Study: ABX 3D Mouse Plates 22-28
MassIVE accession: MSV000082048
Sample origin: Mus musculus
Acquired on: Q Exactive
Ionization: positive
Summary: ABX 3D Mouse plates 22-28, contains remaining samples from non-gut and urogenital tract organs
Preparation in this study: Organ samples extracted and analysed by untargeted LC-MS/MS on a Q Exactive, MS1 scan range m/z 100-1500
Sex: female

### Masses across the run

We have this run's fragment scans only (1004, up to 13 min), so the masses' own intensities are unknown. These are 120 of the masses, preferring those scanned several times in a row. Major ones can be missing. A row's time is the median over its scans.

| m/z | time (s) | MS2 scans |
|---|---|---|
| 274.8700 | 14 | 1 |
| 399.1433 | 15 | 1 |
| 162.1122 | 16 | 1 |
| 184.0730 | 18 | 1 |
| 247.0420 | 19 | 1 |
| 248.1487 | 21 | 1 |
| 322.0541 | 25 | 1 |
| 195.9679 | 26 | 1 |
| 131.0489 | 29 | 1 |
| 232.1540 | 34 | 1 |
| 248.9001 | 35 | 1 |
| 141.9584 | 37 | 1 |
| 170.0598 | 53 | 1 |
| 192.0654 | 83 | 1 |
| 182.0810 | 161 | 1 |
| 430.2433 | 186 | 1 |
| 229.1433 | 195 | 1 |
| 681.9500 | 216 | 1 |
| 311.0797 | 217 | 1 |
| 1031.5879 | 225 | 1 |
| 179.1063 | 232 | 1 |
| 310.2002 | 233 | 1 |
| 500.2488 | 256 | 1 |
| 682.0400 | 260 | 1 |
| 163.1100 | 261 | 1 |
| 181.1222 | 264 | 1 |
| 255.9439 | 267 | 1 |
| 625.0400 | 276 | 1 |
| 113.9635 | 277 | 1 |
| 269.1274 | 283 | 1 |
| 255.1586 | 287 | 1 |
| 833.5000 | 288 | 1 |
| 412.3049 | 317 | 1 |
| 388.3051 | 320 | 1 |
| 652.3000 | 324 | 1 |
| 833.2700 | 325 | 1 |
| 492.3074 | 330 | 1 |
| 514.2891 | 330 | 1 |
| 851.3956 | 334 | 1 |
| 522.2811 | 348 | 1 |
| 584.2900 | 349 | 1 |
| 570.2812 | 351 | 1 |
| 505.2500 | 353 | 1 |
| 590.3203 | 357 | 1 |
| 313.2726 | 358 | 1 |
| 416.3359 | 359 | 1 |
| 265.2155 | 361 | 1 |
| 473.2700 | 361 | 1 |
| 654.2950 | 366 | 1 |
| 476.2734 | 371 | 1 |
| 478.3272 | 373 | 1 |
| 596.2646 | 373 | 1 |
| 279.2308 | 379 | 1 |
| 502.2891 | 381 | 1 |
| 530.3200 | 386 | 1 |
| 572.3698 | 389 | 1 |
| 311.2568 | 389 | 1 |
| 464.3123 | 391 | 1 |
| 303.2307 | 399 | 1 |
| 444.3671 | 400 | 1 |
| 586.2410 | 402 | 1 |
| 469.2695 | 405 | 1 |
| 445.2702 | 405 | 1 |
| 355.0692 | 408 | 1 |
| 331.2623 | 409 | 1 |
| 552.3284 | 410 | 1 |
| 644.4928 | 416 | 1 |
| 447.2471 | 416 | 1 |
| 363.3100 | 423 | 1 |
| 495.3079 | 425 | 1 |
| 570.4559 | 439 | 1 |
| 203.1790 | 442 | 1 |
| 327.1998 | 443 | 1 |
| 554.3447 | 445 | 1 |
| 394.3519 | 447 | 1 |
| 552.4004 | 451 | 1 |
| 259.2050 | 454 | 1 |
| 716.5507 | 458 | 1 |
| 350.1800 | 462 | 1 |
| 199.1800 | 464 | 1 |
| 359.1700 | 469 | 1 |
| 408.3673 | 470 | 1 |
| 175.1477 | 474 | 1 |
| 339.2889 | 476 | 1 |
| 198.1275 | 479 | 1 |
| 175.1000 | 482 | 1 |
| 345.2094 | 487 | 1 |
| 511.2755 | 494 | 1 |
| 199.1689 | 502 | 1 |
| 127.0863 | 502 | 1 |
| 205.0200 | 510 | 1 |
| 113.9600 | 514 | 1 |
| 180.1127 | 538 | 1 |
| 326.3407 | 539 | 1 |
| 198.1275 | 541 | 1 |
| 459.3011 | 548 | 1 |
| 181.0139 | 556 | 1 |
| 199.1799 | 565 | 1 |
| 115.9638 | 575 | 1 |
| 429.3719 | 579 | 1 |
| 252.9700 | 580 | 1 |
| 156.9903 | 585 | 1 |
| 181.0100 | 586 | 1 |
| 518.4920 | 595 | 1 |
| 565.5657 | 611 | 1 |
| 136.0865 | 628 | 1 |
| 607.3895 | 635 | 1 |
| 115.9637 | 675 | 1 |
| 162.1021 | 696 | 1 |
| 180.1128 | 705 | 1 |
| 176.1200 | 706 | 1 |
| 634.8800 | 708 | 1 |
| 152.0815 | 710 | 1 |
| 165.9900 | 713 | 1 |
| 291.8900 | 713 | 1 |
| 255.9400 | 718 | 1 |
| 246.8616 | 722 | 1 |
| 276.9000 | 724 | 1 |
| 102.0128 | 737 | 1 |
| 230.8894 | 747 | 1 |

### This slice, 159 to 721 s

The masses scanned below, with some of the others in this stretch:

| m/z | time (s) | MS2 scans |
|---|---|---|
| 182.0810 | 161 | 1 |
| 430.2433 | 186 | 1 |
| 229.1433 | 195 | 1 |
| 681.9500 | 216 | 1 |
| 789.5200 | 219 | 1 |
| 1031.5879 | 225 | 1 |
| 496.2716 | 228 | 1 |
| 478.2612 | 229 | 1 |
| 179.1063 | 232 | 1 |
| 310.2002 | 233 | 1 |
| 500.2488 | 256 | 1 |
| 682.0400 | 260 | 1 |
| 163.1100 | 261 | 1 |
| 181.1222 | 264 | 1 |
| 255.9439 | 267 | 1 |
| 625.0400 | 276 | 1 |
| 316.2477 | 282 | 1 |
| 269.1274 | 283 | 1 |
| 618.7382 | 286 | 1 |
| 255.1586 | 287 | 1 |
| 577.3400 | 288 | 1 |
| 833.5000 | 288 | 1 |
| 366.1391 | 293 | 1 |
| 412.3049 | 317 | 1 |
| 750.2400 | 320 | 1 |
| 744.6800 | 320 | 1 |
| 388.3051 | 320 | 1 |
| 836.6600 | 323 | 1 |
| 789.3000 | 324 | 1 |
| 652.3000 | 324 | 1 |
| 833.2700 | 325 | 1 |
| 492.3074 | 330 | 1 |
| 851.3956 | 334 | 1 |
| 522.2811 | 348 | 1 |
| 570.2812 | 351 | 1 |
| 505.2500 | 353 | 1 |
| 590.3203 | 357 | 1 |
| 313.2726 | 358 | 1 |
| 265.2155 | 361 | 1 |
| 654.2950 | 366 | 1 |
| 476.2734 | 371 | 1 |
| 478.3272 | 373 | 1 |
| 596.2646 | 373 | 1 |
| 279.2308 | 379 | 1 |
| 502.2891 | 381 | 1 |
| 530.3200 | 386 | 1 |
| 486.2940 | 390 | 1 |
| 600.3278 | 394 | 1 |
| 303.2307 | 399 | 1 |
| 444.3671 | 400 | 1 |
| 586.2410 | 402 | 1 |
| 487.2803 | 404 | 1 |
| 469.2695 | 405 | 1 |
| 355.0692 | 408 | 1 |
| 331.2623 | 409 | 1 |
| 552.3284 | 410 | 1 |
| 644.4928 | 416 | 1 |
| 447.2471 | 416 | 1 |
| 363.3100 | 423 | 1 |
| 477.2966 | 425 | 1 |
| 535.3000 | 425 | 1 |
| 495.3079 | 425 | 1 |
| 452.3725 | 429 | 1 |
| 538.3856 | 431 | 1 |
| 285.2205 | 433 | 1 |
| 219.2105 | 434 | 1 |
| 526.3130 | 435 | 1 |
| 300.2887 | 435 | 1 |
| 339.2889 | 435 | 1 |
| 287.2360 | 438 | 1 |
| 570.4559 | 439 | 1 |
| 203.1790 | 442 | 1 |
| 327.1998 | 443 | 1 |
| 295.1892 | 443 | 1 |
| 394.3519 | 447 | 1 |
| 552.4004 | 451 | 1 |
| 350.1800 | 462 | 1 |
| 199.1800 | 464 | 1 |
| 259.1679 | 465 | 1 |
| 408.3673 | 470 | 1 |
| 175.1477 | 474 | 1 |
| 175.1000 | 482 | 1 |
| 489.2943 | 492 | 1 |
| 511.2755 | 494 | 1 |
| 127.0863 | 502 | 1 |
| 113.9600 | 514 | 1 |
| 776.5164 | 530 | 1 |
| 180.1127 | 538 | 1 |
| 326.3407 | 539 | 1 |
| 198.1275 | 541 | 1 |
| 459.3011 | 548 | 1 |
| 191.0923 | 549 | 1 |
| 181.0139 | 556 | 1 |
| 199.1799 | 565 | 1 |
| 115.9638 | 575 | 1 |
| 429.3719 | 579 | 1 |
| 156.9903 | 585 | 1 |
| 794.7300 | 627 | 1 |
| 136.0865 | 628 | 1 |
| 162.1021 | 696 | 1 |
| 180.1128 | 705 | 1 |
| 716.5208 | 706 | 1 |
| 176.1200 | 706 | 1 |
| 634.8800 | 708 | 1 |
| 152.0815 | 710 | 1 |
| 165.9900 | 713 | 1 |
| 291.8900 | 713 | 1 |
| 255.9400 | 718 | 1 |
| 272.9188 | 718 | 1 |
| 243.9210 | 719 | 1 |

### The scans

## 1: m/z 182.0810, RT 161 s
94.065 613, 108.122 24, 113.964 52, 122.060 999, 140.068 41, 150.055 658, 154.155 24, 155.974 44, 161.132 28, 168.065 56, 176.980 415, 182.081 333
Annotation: Ion formula C9H12NO3+; adduct and structure open.
Peaks: 94.065 C6H8N+ loss of C3H4O3; 122.060 C7H8NO+ loss of C2H4O2; 150.055 C8H8NO2+ loss of CH4O; 168.065 C8H10NO3+ loss of CH2; 182.081 precursor

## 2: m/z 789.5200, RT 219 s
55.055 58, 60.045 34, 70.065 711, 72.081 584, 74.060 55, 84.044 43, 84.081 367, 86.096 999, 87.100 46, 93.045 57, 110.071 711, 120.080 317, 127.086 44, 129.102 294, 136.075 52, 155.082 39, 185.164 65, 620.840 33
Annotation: Small ions: 136.075 C8H10NO+, 129.102 C6H13N2O+, 120.080 C8H10N+, 110.071 C5H8N3+, 93.045 C5H5N2+, 86.096 C5H12N+, 84.081 C5H10N+, 74.060 C3H8NO+, 72.081 C4H10N+, 70.065 C4H8N+, 55.055 C4H7+. Commonly read as 120.080 (phenylalanine immonium), 110.071 (histidine immonium), 86.096 (leucine or isoleucine immonium), though other structures fit.

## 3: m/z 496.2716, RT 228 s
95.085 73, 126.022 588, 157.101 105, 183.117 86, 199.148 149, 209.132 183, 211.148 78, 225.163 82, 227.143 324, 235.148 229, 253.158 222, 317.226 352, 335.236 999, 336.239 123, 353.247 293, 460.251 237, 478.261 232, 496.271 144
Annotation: Tentatively 7-oxo-taurodeoxycholate, CC(CCC(=O)NCCS(=O)(=O)O)C1CCC2C3C(=O)CC4CC(O)CCC4(C)C3CC(O)C12C or a related isomer (C26H43NO7S, [M+H-H2O]+).
Chance of each structure: 7-oxo-taurodeoxycholate, CC(CCC(=O)NCCS(=O)(=O)O)C1CCC2C3C(=O)CC4CC(O)CCC4(C)C3CC(O)C12C as [M+H-H2O]+, p=0.28; CC(CCC(=O)NCCS(=O)(=O)O)C1CCC2C3=CCC4CC(O)CCC4(C)C3CC(=O)C21C as [M+H]+ (in silico), p=0.09; other, p=0.63
Peaks: 95.085 C7H11+; 126.022 C2H8NO3S+; 157.101 C12H13+; 183.117 C14H15+; 199.148 C15H19+; 209.132 C16H17+; 211.148 C16H19+; 225.163 C17H21+; 227.143 C16H19O+; 235.148 C18H19+; 253.158 C18H21O+; 317.226 C24H29+; 335.236 C24H31O+; 353.247 C24H33O2+; 460.251 C26H38NO4S+ loss of 2 H2O; 478.261 C26H40NO5S+ loss of H2O; 496.271 precursor

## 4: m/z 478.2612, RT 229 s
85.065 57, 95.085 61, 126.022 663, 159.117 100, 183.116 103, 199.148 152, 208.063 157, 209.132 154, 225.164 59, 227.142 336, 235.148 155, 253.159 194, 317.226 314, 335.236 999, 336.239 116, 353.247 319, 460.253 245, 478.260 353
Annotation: Appears at about the same time as scan 3, and the two masses fit one molecule, C26H43NO7S, as [M+H-H2O]+ there and [M+H-2H2O]+ here. That would make the ion C26H40NO5S+.
Peaks: 85.065 C5H9O+; 95.085 C7H11+; 126.022 C2H8NO3S+; 159.117 C12H15+; 183.116 C14H15+; 199.148 C15H19+; 208.063 C7H14NO4S+; 209.132 C16H17+; 225.164 C17H21+; 227.142 C16H19O+; 235.148 C18H19+; 253.159 C18H21O+; 317.226 C24H29+; 335.236 C24H31O+; 353.247 C24H33O2+; 460.253 C26H38NO4S+ loss of H2O; 478.260 precursor

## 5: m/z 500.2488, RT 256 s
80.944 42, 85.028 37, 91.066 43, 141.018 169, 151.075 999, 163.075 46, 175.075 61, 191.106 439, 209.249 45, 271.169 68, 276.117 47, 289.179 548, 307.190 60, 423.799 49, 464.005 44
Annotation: Ion C24H38NO10+, likely [M+NH4]+ of C24H34O10; structure open.
Peaks: 141.018 C6H5O4+; 151.075 C9H11O2+; 163.075 C10H11O2+; 175.075 C11H11O2+; 191.106 C12H15O2+; 271.169 C18H23O2+; 289.179 C18H25O3+; 307.190 C18H27O4+

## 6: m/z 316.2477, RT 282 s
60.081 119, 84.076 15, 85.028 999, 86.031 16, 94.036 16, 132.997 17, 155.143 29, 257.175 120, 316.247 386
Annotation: Fragments are those of a acylcarnitine. Mass fits CAR 10:0, C17H33NO4, as [M+H]+. The spectrum gives chain length, not branching or attachment site.
Peaks: 60.081 C3H10N+; 85.028 C4H5O2+; 257.175 C14H25O4+ loss of C3H9N; 316.247 precursor

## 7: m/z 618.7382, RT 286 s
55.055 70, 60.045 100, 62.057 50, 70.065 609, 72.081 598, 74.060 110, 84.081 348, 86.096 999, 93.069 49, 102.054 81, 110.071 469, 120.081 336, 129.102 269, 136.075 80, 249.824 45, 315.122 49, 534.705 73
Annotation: Small ions: 136.075 C8H10NO+, 120.081 C8H10N+, 110.071 C5H8N3+, 102.054 C4H8NO2+, 86.096 C5H12N+, 84.081 C5H10N+, 74.060 C3H8NO+, 72.081 C4H10N+, 70.065 C4H8N+, 60.045 C2H6NO+, 55.055 C4H7+. Commonly read as 120.081 (phenylalanine immonium), 110.071 (histidine immonium), 86.096 (leucine or isoleucine immonium), though other structures fit.

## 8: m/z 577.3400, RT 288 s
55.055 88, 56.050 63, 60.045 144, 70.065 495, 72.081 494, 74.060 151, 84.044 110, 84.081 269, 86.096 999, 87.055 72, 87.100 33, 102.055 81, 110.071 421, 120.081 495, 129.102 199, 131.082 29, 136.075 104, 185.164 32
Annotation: Small ions: 136.075 C8H10NO+, 129.102 C6H13N2O+, 120.081 C8H10N+, 110.071 C5H8N3+, 102.055 C4H8NO2+, 87.055 C3H7N2O+, 86.096 C5H12N+, 84.081 C5H10N+, 84.044 C4H6NO+, 74.060 C3H8NO+, 72.081 C4H10N+, 70.065 C4H8N+, 60.045 C2H6NO+, 56.050 C3H6N+, 55.055 C4H7+. Commonly read as 120.081 (phenylalanine immonium), 110.071 (histidine immonium), 86.096 (leucine or isoleucine immonium), though other structures fit. Tentative formulas, best first: C30H49N4O5S+, score 0.13.

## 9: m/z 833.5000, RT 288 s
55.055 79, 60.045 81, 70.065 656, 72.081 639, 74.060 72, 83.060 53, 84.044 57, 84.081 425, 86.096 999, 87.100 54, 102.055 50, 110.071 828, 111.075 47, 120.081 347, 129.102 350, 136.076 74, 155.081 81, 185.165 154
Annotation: Small ions: 155.081 C7H11N2O2+, 136.076 C8H10NO+, 129.102 C6H13N2O+, 120.081 C8H10N+, 110.071 C5H8N3+, 102.055 C4H8NO2+, 86.096 C5H12N+, 84.081 C5H10N+, 84.044 C4H6NO+, 83.060 C4H7N2+, 74.060 C3H8NO+, 72.081 C4H10N+, 70.065 C4H8N+, 60.045 C2H6NO+, 55.055 C4H7+. Commonly read as 120.081 (phenylalanine immonium), 110.071 (histidine immonium), 86.096 (leucine or isoleucine immonium), though other structures fit.

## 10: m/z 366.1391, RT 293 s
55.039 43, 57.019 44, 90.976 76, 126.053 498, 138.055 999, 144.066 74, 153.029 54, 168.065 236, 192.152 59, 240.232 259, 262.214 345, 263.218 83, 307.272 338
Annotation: Tentative composition C14H24NO10+. This spectrum alone may not be enough to confirm it.

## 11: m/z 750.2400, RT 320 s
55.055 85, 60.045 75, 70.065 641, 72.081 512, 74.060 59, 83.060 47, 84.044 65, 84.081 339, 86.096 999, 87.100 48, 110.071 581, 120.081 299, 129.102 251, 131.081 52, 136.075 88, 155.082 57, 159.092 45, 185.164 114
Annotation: C26H44N3O22+ fits the precursor's mass; [M+H]+ of C26H43N3O22. Structure not assigned.
Peaks: 55.055 C4H7+; 60.045 C2H6NO+; 70.065 C4H8N+; 72.081 C4H10N+; 74.060 C3H8NO+; 83.060 C4H7N2+; 84.044 C4H6NO+; 84.081 C5H10N+; 86.096 C5H12N+; 110.071 C5H8N3+; 120.081 C8H10N+; 129.102 C6H13N2O+; 131.081 C5H11N2O2+; 136.075 C8H10NO+; 155.082 C7H11N2O2+; 159.092 C10H11N2+; 185.164 C10H21N2O+

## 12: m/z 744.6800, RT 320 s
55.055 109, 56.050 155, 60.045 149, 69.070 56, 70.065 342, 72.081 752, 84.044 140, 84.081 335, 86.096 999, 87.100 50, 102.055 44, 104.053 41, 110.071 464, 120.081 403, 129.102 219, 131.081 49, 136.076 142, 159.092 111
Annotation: Small ions: 159.092 C10H11N2+, 136.076 C8H10NO+, 129.102 C6H13N2O+, 120.081 C8H10N+, 110.071 C5H8N3+, 86.096 C5H12N+, 84.081 C5H10N+, 84.044 C4H6NO+, 72.081 C4H10N+, 70.065 C4H8N+, 69.070 C5H9+, 60.045 C2H6NO+, 56.050 C3H6N+, 55.055 C4H7+. Commonly read as 120.081 (phenylalanine immonium), 110.071 (histidine immonium), 86.096 (leucine or isoleucine immonium), though other structures fit. Tentative formulas, best first: C43H90N3O6+, score 0.18.

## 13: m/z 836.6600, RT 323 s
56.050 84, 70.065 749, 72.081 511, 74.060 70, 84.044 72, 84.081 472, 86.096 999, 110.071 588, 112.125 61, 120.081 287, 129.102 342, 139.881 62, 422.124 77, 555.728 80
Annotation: Small ions: 129.102 C6H13N2O+, 120.081 C8H10N+, 110.071 C5H8N3+, 86.096 C5H12N+, 84.081 C5H10N+, 84.044 C4H6NO+, 74.060 C3H8NO+, 72.081 C4H10N+, 70.065 C4H8N+, 56.050 C3H6N+. Commonly read as 120.081 (phenylalanine immonium), 110.071 (histidine immonium), 86.096 (leucine or isoleucine immonium), though other structures fit.

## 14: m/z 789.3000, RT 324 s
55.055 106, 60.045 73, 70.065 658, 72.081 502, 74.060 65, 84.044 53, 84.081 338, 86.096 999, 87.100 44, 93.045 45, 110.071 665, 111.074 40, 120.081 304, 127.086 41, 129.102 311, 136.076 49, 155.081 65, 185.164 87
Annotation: Small ions: 129.102 C6H13N2O+, 120.081 C8H10N+, 110.071 C5H8N3+, 86.096 C5H12N+, 84.081 C5H10N+, 84.044 C4H6NO+, 74.060 C3H8NO+, 72.081 C4H10N+, 70.065 C4H8N+, 60.045 C2H6NO+, 55.055 C4H7+. Commonly read as 120.081 (phenylalanine immonium), 110.071 (histidine immonium), 84.081 (lysine or pipecolate immonium), though other structures fit.

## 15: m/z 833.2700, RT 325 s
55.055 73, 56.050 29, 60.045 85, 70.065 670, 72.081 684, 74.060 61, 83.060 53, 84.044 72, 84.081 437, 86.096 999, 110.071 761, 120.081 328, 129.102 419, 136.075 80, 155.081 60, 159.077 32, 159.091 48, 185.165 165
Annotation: Small ions: 155.081 C7H11N2O2+, 136.075 C8H10NO+, 129.102 C6H13N2O+, 120.081 C8H10N+, 110.071 C5H8N3+, 86.096 C5H12N+, 84.081 C5H10N+, 84.044 C4H6NO+, 83.060 C4H7N2+, 74.060 C3H8NO+, 72.081 C4H10N+, 70.065 C4H8N+, 60.045 C2H6NO+, 55.055 C4H7+. Commonly read as 120.081 (phenylalanine immonium), 110.071 (histidine immonium), 86.096 (leucine or isoleucine immonium), though other structures fit.

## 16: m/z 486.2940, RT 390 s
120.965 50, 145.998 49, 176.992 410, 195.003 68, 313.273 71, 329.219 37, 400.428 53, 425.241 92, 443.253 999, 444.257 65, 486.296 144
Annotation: Lipid LPE O-18:2 (C23H46NO6P, [M+Na]+); chains and positions are not fixed.
Peaks: 145.998 C2H6NNaO3P+; 176.992 C3H7NaO5P+; 195.003 C3H9NaO6P+; 313.273 C19H37O3+; 425.241 C21H39NaO5P+ loss of C2H7NO; 443.253 C21H41NaO6P+ loss of C2H5N; 486.296 precursor

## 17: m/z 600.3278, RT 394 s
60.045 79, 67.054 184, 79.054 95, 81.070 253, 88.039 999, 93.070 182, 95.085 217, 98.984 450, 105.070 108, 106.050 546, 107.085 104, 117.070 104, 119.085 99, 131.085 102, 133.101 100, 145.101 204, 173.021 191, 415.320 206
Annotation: Tentative composition C28H52NNaO9P+.
Peaks: 60.045 C2H6NO+; 67.054 C5H7+; 79.054 C6H7+; 81.070 C6H9+; 88.039 C3H6NO2+; 93.070 C7H9+; 95.085 C7H11+; 105.070 C8H9+; 106.050 C3H8NO3+; 107.085 C8H11+; 117.070 C9H9+; 119.085 C9H11+; 131.085 C10H11+; 133.101 C10H13+; 145.101 C11H13+; 415.320 C27H43O3+

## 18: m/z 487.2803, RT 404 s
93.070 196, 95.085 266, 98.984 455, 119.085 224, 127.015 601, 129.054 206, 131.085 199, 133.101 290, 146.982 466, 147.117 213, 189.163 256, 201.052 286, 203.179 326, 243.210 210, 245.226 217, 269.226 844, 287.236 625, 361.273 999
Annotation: Ion C25H44O7P+, likely [M+H]+ of C25H43O7P; structure open. Likely class: Glycerophospholipids.
Chance of each structure for C25H43O7P [M+H]+: CCCCCC=CCC=CCC=CCC=CCCCC(=O)OCC(O)COP(=O)(O)OCC (in silico), p=0.17; CCCCCC=CCC=CCC=CCC=CCCCC(=O)OC(CO)COP(=O)(O)OCC (in silico), p=0.04; other, p=0.79
Peaks: 93.070 C7H9+; 95.085 C7H11+; 98.984 H4O4P+; 119.085 C9H11+; 127.015 C2H8O4P+; 129.054 C6H9O3+; 131.085 C10H11+; 133.101 C10H13+; 147.117 C11H15+; 189.163 C14H21+; 201.052 C5H14O6P+; 203.179 C15H23+; 243.210 C18H27+; 245.226 C18H29+; 269.226 C20H29+; 287.236 C20H31O+; 361.273 C23H37O3+

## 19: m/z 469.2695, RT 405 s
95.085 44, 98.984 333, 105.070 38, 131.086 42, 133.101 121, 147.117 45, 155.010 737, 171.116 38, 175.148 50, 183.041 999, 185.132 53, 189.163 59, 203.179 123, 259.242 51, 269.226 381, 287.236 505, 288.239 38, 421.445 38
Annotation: Appears at about the same time as scan 18, and the two masses fit one molecule, C25H43O7P, as [M+H]+ there and [M+H-H2O]+ here. So this ion is probably C25H42O6P+.
Peaks: 95.085 C7H11+; 98.984 H4O4P+; 131.086 C10H11+; 133.101 C10H13+; 147.117 C11H15+; 155.010 C3H8O5P+; 175.148 C13H19+; 183.041 C5H12O5P+; 185.132 C14H17+; 189.163 C14H21+; 203.179 C15H23+; 259.242 C19H31+; 269.226 C20H29+; 287.236 C20H31O+

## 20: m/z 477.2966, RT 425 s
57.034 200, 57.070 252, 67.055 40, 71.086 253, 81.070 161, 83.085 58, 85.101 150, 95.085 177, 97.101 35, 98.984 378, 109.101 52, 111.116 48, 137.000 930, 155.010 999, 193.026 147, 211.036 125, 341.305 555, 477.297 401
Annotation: Ion formula C24H46O7P+; adduct and structure open. This ion alone may not settle the call.
Peaks: 57.034 C3H5O+; 57.070 C4H9+; 67.055 C5H7+; 71.086 C5H11+; 81.070 C6H9+; 83.085 C6H11+; 85.101 C6H13+; 95.085 C7H11+; 98.984 H4O4P+; 109.101 C8H13+; 111.116 C8H15+; 137.000 C3H6O4P+; 155.010 C3H8O5P+; 193.026 C6H10O5P+; 211.036 C6H12O6P+; 341.305 C21H41O3+; 477.297 precursor

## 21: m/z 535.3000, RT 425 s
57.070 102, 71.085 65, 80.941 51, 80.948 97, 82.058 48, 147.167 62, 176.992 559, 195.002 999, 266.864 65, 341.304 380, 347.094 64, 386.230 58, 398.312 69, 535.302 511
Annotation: Probably LPG 18:0, C24H49O9P, as [M+Na]+.
Peaks: 57.070 C4H9+; 71.085 C5H11+; 176.992 C3H7NaO5P+; 195.002 C3H9NaO6P+; 341.304 C21H41O3+; 535.302 precursor

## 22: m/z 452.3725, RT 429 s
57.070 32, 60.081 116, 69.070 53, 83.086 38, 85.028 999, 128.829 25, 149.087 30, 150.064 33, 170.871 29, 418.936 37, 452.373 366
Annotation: Ion formula C27H50NO4+; adduct and structure open. Likely class: Fatty Acyls.
Peaks: 60.081 C3H10N+; 69.070 C5H9+; 85.028 C4H5O2+; 452.373 precursor

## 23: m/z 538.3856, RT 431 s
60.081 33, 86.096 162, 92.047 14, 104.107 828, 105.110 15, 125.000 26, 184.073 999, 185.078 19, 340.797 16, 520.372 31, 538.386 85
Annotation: LPC 19:0, C27H56NO7P, [M+H]+; lysophosphatidylcholine by its class-specific fragments.
Peaks: 86.096 C5H12N+; 104.107 C5H14NO+; 184.073 C5H15NO4P+; 538.386 precursor

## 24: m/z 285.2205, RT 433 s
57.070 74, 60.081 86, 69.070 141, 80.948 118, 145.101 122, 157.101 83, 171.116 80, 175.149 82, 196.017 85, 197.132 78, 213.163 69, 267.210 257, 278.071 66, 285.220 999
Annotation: Ion formula C20H29O+; adduct and structure open.
Chance of each structure for C20H28O [M+H]+: Cc1ccc2c(c1)CCC1C2C(O)CC2(C)C(C)CCC12, p=0.06; CC(C)C1=CCC(C)(C)c2ccc(C3(C)CC3CO)cc21, p=0.05; other, p=0.89
Peaks: 57.070 C4H9+; 69.070 C5H9+; 145.101 C11H13+; 157.101 C12H13+; 171.116 C13H15+; 197.132 C15H17+ loss of C5H12O; 213.163 C16H21+ loss of C4H8O; 267.210 C20H27+ loss of H2O; 285.220 precursor

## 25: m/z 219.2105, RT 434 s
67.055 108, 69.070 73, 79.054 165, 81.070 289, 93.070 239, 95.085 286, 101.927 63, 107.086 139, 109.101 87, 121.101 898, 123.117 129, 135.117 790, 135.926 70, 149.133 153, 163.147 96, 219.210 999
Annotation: Ion formula C16H27+; adduct and structure open.
Peaks: 67.055 C5H7+; 69.070 C5H9+; 79.054 C6H7+; 81.070 C6H9+; 93.070 C7H9+; 95.085 C7H11+; 107.086 C8H11+; 109.101 C8H13+; 121.101 C9H13+ loss of C7H14; 123.117 C9H15+ loss of C7H12; 135.117 C10H15+ loss of C6H12; 149.133 C11H17+ loss of C5H10; 163.147 C12H19+ loss of C4H8; 219.210 precursor

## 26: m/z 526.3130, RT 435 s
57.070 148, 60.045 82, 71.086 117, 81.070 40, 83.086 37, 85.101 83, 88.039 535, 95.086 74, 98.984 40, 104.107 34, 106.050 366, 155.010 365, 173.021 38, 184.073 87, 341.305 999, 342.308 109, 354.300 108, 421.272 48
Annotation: Tentative: LPS 18:0 (C24H48NO9P, [M+H]+). Branching and the place of the chain on the backbone are not determined.
Peaks: 95.086 C7H11+; 98.984 H4O4P+; 104.107 C5H14NO+; 106.050 C3H8NO3+; 155.010 C3H8O5P+; 173.021 C3H10O6P+; 184.073 C5H15NO4P+; 341.305 C21H41O3+; 354.300 C21H40NO3+; 421.272 C21H42O6P+

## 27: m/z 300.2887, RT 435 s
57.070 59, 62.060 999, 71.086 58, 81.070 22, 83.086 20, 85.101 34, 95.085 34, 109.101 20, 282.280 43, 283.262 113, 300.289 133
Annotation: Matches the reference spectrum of Palmitoylethanolamide. Formula C18H37NO2, ion [M+H]+, structure CCCCCCCCCCCCCCCC(=O)NCCO. Branching and double-bond position are not determined by this spectrum.
Peaks: 57.070 C4H9+; 62.060 C2H8NO+; 71.086 C5H11+; 81.070 C6H9+; 83.086 C6H11+; 85.101 C6H13+; 95.085 C7H11+; 109.101 C8H13+; 282.280 C18H36NO+ loss of H2O; 283.262 C18H35O2+ loss of NH3; 300.289 precursor

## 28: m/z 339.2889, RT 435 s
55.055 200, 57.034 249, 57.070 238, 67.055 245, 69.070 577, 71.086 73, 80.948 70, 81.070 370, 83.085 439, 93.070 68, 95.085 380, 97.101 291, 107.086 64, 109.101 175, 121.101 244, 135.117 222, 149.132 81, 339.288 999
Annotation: Ion C21H39O3+, likely [M+H-H2O]+ of C21H40O4; structure open.
Peaks: 55.055 C4H7+; 57.034 C3H5O+; 57.070 C4H9+; 67.055 C5H7+; 69.070 C5H9+; 71.086 C5H11+; 81.070 C6H9+; 83.085 C6H11+; 93.070 C7H9+; 95.085 C7H11+; 97.101 C7H13+; 107.086 C8H11+; 109.101 C8H13+; 121.101 C9H13+; 135.117 C10H15+; 149.132 C11H17+; 339.288 precursor

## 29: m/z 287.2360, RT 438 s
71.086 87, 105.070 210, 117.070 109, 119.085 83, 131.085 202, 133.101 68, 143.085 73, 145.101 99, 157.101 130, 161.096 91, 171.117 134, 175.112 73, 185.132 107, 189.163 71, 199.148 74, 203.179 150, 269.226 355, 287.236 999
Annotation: Ion formula C20H31O+; adduct and structure open.
Peaks: 71.086 C5H11+; 105.070 C8H9+; 117.070 C9H9+; 119.085 C9H11+; 131.085 C10H11+; 133.101 C10H13+; 143.085 C11H11+; 145.101 C11H13+; 157.101 C12H13+; 161.096 C11H13O+; 171.117 C13H15+; 175.112 C12H15O+; 185.132 C14H17+; 189.163 C14H21+ loss of C6H10O; 199.148 C15H19+ loss of C5H12O; 203.179 C15H23+ loss of C5H8O; 269.226 C20H29+ loss of H2O; 287.236 precursor

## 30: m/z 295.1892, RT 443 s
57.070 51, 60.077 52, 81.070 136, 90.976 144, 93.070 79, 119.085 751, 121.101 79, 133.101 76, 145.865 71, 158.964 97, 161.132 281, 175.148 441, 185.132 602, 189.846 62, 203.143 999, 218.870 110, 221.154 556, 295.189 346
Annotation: Ion formula C17H27O4+; adduct and structure open.
Peaks: 57.070 C4H9+; 81.070 C6H9+; 93.070 C7H9+; 119.085 C9H11+; 121.101 C9H13+; 133.101 C10H13+; 161.132 C12H17+; 175.148 C13H19+; 185.132 C14H17+; 203.143 C14H19O+ loss of C3H8O3; 221.154 C14H21O2+ loss of C3H6O2; 295.189 precursor

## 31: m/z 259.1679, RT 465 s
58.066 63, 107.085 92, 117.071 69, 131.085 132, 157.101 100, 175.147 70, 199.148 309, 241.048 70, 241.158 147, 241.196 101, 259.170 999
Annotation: Tentative composition C17H23O2+.
Peaks: 107.085 C8H11+; 117.071 C9H9+; 131.085 C10H11+; 157.101 C12H13+; 199.148 C15H19+ loss of C2H4O2; 241.158 C17H21O+ loss of H2O; 259.170 precursor

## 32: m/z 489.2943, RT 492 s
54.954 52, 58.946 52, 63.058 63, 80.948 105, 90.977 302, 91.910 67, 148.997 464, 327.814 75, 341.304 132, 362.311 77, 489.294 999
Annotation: Ion C23H47NaO7P+, likely [M+Na]+ of C23H47O7P; structure open.

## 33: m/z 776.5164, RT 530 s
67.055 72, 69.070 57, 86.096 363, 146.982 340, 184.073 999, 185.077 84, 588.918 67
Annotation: Ion formula C42H76NNaO8P+; adduct and structure open.
Peaks: 67.055 C5H7+; 69.070 C5H9+; 86.096 C5H12N+; 146.982 C2H5NaO4P+

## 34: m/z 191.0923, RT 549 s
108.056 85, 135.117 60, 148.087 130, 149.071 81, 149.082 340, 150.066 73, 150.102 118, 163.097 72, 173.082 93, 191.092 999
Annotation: Ion C9H11N4O+, likely [M+H]+ of C9H10N4O; structure open.
Peaks: 108.056 C5H6N3+ loss of C4H5NO; 148.087 C8H10N3+ loss of HNCO; 149.071 C8H9N2O+ loss of CH2N2; 149.082 C7H9N4+ loss of C2H2O; 150.066 C7H8N3O+ loss of C2H3N; 163.097 C8H11N4+ loss of CO; 173.082 C9H9N4+ loss of H2O; 191.092 precursor

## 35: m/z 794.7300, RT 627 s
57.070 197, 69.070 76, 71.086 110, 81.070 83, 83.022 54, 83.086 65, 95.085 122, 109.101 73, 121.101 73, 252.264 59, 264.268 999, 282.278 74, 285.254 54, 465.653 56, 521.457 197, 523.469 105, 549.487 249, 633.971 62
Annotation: Small ions: 121.101 C9H13+, 109.101 C8H13+, 95.085 C7H11+, 83.086 C6H11+, 81.070 C6H9+, 71.086 C5H11+, 69.070 C5H9+, 57.070 C4H9+.

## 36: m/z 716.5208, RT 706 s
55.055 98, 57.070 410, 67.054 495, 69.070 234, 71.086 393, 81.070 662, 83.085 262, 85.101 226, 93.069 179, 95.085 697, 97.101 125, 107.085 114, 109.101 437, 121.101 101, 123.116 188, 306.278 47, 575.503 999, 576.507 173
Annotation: Fragments are those of a phosphatidylethanolamine. Mass fits PE 34:2, C39H74NO8P, as [M+H]+.
Peaks: 55.055 C4H7+; 57.070 C4H9+; 67.054 C5H7+; 69.070 C5H9+; 71.086 C5H11+; 81.070 C6H9+; 83.085 C6H11+; 85.101 C6H13+; 93.069 C7H9+; 95.085 C7H11+; 97.101 C7H13+; 107.085 C8H11+; 109.101 C8H13+; 121.101 C9H13+; 123.116 C9H15+; 306.278 C20H36NO+; 575.503 C37H67O4+

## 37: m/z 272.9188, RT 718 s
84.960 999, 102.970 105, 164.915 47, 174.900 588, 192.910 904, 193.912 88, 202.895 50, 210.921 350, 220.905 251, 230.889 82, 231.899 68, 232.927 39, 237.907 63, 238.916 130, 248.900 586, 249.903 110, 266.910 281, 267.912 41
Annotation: Reads as inorganic or metal-containing ion.

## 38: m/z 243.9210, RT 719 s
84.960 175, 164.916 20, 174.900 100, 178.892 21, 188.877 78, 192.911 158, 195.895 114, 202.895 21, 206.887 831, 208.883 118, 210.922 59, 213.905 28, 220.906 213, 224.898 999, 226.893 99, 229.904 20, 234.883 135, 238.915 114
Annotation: Reads as inorganic or metal-containing ion.

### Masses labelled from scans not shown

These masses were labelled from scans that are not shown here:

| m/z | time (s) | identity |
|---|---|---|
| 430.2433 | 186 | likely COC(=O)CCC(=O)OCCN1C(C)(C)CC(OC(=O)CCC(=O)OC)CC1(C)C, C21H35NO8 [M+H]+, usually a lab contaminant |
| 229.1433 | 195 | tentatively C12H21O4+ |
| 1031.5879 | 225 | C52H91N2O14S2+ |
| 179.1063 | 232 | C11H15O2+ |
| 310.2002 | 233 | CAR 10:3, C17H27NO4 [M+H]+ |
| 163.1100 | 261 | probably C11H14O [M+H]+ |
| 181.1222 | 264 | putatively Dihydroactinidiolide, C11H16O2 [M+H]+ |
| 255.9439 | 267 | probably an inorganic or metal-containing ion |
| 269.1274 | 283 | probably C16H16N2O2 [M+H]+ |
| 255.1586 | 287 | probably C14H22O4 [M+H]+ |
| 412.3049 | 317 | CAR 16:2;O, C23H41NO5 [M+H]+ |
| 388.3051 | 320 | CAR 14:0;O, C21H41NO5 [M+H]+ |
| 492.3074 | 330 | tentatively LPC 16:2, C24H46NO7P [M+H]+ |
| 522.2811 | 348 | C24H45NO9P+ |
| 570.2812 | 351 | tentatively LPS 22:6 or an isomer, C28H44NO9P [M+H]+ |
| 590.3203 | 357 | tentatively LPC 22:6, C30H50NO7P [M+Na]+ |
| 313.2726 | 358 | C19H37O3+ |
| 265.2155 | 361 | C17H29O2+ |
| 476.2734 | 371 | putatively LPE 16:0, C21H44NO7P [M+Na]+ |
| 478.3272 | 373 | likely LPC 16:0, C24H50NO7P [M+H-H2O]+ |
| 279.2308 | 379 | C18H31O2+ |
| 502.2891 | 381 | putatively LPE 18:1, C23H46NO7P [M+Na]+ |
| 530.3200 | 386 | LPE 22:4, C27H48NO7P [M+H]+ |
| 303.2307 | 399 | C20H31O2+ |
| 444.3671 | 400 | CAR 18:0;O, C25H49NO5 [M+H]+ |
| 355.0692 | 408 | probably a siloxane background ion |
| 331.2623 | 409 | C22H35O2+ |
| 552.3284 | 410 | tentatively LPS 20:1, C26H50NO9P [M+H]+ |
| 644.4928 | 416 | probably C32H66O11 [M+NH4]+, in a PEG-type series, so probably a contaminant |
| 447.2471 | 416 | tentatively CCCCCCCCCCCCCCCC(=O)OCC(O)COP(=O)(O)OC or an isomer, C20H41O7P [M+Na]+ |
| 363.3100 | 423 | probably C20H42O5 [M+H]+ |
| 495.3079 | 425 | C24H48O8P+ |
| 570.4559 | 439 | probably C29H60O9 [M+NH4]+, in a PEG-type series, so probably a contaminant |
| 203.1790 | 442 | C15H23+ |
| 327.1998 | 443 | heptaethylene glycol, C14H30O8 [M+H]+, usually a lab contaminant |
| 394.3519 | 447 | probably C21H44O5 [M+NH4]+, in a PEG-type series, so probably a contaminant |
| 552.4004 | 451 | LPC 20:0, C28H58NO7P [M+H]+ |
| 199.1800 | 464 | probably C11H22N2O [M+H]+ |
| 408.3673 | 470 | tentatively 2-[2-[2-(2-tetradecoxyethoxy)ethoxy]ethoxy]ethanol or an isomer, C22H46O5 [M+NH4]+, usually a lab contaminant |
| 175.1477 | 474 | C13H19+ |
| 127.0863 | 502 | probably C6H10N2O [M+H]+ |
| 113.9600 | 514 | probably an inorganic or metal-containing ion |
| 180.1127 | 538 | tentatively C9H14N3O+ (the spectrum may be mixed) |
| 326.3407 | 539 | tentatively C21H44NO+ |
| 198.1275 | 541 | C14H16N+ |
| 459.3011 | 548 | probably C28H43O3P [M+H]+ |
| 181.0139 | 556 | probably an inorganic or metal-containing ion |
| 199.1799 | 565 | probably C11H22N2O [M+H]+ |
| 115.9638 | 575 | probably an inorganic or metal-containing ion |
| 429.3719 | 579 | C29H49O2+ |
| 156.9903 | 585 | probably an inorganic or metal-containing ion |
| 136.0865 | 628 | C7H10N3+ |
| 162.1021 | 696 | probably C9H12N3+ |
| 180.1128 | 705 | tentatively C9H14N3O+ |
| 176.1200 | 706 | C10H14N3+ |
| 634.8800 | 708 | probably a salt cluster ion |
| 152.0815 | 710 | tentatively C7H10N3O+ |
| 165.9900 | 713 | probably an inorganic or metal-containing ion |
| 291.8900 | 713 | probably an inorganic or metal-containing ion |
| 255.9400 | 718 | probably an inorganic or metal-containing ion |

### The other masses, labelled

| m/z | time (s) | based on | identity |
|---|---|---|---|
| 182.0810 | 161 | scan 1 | C9H12NO3+ |
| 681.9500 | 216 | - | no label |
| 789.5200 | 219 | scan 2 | no label |
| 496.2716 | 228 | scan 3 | tentatively 7-oxo-taurodeoxycholate or an isomer, C26H43NO7S [M+H-H2O]+ |
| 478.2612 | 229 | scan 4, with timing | probably [M+H-2H2O]+ of the molecule that gives 496.2716 (tentatively 7-oxo-taurodeoxycholate or an isomer) |
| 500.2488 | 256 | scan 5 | probably C24H34O10 [M+NH4]+ |
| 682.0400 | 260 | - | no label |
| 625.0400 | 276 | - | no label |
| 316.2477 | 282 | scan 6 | CAR 10:0, C17H33NO4 [M+H]+ |
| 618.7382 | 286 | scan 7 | no label |
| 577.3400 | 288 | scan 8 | no label |
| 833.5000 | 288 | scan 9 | no label |
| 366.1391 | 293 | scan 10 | tentatively C14H24NO10+ |
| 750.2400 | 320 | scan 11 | probably C26H43N3O22 [M+H]+ |
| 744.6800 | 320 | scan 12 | no label |
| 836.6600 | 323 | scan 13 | no label |
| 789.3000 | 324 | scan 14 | no label |
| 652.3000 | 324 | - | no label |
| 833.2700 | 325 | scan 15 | no label |
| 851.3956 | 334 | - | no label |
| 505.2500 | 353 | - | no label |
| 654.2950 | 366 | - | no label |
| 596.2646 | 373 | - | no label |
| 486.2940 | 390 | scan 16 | LPE O-18:2, C23H46NO6P [M+Na]+ |
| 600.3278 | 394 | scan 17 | tentatively C28H52NNaO9P+ |
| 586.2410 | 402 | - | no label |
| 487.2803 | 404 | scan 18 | probably C25H43O7P [M+H]+ |
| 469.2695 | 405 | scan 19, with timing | probably [M+H-H2O]+ of the molecule that gives 487.2803 (C25H43O7P) |
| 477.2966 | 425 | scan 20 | probably C24H46O7P+ |
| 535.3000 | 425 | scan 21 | likely LPG 18:0, C24H49O9P [M+Na]+ |
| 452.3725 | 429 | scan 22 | C27H50NO4+ |
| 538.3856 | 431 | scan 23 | LPC 19:0, C27H56NO7P [M+H]+ |
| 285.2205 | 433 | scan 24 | C20H29O+ |
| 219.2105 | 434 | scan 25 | C16H27+ |
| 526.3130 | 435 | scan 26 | tentatively LPS 18:0 or an isomer, C24H48NO9P [M+H]+ |
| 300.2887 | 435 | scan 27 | putatively Palmitoylethanolamide or an isomer, C18H37NO2 [M+H]+ |
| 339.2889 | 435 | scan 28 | probably C21H40O4 [M+H-H2O]+ |
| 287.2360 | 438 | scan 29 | C20H31O+ |
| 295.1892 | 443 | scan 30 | C17H27O4+ |
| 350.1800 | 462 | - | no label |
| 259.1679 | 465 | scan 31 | tentatively C17H23O2+ |
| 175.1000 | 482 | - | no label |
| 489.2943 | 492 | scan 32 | probably C23H47O7P [M+Na]+ |
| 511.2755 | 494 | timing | probably [M+2Na-H]+ of the molecule that gives 489.2943 (C23H47O7P) |
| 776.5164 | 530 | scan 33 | C42H76NNaO8P+ |
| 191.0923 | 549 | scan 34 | probably C9H10N4O [M+H]+ |
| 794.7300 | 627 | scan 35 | no label |
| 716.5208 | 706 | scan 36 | PE 34:2, C39H74NO8P [M+H]+ |
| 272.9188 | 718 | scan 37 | probably an inorganic or metal-containing ion |
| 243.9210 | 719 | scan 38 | probably an inorganic or metal-containing ion |

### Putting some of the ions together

- At 228 s, 2 masses probably come from one molecule, tentatively 7-oxo-taurodeoxycholate or an isomer (C26H43NO7S): 496.2716 [M+H-H2O]+ and 478.2612 [M+H-2H2O]+.
- At 404 s, 2 masses probably come from one molecule, C25H43O7P: 487.2803 [M+H]+ and 469.2695 [M+H-H2O]+.
- At 492 s, 2 masses probably come from one molecule, C23H47O7P: 489.2943 [M+Na]+ and 511.2755 [M+2Na-H]+.